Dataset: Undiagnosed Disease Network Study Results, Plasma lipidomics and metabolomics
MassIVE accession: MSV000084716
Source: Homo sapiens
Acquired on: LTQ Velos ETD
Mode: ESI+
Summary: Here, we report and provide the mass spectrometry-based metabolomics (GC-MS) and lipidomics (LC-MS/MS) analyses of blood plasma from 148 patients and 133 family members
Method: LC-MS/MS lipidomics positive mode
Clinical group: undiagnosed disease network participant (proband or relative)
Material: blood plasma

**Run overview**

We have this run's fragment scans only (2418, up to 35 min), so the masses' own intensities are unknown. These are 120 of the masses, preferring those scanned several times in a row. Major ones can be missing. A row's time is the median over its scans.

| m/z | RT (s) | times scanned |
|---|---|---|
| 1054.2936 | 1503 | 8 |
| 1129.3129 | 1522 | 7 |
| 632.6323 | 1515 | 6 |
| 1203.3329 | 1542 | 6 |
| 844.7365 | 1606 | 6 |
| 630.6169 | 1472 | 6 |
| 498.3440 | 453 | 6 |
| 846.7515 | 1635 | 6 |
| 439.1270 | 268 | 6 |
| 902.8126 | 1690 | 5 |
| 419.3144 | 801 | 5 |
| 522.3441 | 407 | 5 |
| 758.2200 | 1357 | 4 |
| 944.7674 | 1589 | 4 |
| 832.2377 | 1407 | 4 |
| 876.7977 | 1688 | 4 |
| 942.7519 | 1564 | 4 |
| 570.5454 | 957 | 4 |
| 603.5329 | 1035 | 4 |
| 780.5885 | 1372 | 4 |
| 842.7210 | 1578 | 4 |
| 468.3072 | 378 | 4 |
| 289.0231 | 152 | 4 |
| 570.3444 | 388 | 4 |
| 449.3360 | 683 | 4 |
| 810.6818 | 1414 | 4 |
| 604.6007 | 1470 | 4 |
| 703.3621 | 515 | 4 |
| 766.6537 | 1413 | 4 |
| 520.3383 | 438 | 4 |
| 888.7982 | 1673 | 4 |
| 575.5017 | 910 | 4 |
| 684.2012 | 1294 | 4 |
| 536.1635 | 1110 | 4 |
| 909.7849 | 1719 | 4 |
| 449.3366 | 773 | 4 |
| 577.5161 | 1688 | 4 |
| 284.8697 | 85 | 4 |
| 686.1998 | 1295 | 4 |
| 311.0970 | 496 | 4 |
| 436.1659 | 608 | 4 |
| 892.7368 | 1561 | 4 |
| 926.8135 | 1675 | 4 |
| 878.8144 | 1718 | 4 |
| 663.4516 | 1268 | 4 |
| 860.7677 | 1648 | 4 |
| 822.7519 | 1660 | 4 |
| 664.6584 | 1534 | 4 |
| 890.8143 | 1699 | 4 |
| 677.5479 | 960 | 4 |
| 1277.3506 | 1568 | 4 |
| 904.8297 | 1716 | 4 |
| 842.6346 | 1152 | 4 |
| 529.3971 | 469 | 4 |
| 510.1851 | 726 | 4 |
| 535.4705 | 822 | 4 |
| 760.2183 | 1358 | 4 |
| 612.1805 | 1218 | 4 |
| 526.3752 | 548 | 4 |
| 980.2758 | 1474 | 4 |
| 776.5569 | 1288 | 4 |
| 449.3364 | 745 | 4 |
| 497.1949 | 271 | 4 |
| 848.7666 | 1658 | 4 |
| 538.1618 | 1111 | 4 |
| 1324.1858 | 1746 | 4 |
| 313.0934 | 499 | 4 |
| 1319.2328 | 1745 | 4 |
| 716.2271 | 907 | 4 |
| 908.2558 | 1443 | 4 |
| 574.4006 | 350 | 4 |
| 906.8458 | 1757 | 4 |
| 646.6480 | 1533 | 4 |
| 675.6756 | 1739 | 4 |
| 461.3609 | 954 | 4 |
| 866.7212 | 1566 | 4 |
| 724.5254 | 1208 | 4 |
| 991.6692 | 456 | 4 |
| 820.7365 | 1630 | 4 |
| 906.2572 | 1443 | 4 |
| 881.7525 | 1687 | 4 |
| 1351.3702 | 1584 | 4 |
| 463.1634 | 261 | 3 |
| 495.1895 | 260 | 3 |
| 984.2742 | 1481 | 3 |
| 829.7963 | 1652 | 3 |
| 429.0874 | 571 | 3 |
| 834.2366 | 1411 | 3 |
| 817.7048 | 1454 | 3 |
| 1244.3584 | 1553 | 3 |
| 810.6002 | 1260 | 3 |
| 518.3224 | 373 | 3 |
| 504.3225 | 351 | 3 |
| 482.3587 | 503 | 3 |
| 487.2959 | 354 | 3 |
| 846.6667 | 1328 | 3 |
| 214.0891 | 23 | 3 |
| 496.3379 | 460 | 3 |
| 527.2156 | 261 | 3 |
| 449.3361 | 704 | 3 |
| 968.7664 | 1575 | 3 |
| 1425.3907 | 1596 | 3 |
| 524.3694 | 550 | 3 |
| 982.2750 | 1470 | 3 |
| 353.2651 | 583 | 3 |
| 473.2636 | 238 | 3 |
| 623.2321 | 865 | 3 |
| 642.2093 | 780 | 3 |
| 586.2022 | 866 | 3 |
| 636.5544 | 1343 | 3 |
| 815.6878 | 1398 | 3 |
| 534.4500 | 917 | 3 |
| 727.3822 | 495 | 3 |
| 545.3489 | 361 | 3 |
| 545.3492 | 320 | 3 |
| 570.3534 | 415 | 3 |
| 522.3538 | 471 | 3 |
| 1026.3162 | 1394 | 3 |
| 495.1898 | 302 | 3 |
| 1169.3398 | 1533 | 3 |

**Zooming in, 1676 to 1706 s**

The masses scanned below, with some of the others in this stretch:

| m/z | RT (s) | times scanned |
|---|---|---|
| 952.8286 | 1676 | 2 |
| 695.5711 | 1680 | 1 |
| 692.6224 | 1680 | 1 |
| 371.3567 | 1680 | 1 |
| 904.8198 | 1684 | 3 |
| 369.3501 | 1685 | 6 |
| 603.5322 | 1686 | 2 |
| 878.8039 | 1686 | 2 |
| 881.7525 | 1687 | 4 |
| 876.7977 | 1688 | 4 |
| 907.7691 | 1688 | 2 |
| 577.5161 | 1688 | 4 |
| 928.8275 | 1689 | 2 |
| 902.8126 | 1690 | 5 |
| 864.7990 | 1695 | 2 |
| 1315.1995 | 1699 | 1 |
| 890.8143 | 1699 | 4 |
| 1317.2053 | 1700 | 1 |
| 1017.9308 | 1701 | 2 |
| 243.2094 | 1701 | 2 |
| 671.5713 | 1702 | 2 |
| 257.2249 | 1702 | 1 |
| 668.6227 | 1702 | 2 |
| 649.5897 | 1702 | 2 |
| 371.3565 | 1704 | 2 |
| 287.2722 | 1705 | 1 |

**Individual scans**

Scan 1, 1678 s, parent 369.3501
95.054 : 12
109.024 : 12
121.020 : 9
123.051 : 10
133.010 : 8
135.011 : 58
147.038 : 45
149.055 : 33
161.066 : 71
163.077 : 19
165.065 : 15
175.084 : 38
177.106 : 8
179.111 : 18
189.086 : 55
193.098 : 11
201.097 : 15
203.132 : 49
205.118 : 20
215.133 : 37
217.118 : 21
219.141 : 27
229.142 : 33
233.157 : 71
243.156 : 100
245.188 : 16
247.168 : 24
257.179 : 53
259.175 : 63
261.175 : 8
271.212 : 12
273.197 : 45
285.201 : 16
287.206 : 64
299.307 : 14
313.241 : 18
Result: Composition C27H45+; not identified further. A better scan would help confirm this. Much of the strong signal is not assigned to this ion.

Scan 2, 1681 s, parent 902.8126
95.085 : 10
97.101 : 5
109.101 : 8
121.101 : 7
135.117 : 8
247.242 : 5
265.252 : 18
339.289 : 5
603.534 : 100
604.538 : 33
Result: [M+NH4]+ of TG 54:3, C57H104O6 (rule-based lipid annotation).
Peak formulas, by exact mass:
  95.085 C7H11+
  97.101 C7H13+
  109.101 C8H13+
  121.101 C9H13+
  135.117 C10H15+
  247.242 C18H31+
  265.252 C18H33O+
  339.289 C21H39O3+
  603.534 C39H71O4+

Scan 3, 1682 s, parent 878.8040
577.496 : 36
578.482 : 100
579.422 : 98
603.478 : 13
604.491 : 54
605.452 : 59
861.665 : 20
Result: Ion formula probably C55H106NO6+. The selected precursor is its M+2 isotope peak.

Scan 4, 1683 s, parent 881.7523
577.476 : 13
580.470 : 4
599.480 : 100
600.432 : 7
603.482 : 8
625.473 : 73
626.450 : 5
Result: Ion formula probably C55H102NaO6+. A better scan would help confirm this. Much of the strong signal is not assigned to this ion.

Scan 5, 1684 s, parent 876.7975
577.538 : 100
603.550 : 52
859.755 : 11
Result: Ion formula probably C55H106NO6+.

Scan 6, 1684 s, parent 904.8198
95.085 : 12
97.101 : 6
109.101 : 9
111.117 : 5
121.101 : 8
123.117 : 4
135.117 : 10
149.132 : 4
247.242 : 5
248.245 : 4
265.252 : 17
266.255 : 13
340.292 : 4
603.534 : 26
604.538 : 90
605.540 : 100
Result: Ion formula probably C57H108NO6+. The selected precursor is its M+2 isotope peak.

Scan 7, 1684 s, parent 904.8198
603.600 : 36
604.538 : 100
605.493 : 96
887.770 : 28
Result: Ion formula probably C57H108NO6+. The selected precursor is its M+2 isotope peak.

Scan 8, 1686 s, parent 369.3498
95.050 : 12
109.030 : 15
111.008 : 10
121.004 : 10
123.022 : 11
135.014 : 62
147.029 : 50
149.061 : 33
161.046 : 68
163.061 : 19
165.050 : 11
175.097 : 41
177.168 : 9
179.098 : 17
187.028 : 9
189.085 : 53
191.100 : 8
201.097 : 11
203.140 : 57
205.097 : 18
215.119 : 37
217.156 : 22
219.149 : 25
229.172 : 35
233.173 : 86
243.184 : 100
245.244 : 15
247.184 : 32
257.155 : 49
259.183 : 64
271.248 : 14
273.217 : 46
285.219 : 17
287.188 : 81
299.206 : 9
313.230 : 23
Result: Composition C27H45+; not identified further. A better scan would help confirm this. Much of the strong signal is not assigned to this ion.

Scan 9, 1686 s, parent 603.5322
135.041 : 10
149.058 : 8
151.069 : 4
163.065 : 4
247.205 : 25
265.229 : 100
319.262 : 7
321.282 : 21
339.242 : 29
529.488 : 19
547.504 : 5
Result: Ion formula probably C39H71O4+. A better scan would help confirm this. Much of the strong signal is not assigned to this ion.

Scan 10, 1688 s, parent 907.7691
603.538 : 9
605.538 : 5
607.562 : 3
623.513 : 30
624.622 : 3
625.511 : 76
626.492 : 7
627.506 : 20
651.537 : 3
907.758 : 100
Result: Comes out with scan 2, and the two masses fit one molecule, C57H104O6, as [M+NH4]+ there and [M+Na]+ here. The ion is then C57H104NaO6+.

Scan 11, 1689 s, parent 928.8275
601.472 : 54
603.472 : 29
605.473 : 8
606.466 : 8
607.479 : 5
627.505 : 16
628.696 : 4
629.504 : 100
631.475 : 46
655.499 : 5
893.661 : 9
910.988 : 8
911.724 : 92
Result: Composition C59H110NO6+; not identified further. A better scan would help confirm this.

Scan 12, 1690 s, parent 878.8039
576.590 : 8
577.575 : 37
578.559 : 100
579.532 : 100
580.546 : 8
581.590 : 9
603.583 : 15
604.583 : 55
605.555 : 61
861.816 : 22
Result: Ion formula probably C55H106NO6+. The selected precursor is its M+2 isotope peak.

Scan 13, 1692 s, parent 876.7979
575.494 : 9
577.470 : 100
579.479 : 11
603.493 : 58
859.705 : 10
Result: Composition C55H106NO6+; not identified further. Confidence 0.93. Class: Glycerolipids.
Peak formulas, by exact mass:
  577.470 C35H63NO5+•

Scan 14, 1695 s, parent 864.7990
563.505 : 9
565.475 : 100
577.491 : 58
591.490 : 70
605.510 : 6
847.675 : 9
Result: Composition C54H106NO6+; not identified further. A better scan would help confirm this. Much of the strong signal is not assigned to this ion.

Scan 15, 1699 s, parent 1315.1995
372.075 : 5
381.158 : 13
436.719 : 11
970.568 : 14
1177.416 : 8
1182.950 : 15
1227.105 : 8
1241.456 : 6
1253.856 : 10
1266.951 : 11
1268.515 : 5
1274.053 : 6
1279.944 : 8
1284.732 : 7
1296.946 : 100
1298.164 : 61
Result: Composition C90H156NO4+; not identified further. This ion alone may not settle the call. Much of the strong signal is not assigned to this ion.

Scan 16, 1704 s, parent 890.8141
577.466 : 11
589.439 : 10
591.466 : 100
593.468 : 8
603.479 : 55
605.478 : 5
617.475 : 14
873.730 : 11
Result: Composition C56H108NO6+; not identified further. A better scan would help confirm this. Much of the strong signal is not assigned to this ion.

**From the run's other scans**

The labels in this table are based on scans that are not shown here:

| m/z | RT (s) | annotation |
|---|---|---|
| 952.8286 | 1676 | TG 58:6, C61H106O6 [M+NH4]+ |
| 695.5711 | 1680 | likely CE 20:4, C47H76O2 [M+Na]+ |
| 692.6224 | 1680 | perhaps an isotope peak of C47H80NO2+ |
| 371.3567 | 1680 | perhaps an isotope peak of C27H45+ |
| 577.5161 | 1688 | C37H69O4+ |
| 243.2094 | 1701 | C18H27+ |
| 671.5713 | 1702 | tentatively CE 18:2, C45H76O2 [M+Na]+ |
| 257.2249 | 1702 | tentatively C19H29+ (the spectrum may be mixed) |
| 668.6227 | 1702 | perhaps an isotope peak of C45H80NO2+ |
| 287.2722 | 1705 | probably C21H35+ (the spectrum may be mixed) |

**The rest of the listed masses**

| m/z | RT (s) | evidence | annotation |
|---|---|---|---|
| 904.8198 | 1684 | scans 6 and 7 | perhaps an isotope peak of C57H108NO6+ |
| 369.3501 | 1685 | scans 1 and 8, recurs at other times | probably C27H45+ (the spectrum may be mixed) (perhaps background, or a peak's tail) |
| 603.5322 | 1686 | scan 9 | tentatively C39H71O4+ (the spectrum may be mixed) |
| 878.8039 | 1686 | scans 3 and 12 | perhaps an isotope peak of C55H106NO6+ |
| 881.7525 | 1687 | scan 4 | tentatively C55H102NaO6+ (the spectrum may be mixed) |
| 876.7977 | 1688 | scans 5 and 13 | tentatively C55H106NO6+ |
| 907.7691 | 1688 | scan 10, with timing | probably [M+Na]+ of the molecule that gives 902.8126 (TG 54:3) |
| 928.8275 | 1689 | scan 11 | probably C59H110NO6+ |
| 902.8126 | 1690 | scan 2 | TG 54:3, C57H104O6 [M+NH4]+ |
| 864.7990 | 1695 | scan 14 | probably C54H106NO6+ (the spectrum may be mixed) |
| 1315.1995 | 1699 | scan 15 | probably C90H156NO4+ (the spectrum may be mixed) |
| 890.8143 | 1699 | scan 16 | probably C56H108NO6+ (the spectrum may be mixed) |
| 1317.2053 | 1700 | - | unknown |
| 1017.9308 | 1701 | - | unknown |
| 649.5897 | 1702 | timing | probably [M+H]+ of the molecule that gives 671.5713 (tentatively CE 18:2) |
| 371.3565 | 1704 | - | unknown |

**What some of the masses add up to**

- At 1690 s, 2 masses probably come from one molecule, TG 54:3 (C57H104O6): 902.8126 [M+NH4]+ and 907.7691 [M+Na]+.
- At 1702 s, 2 masses probably come from one molecule, tentatively CE 18:2 (C45H76O2): 671.5713 [M+Na]+ and 649.5897 [M+H]+.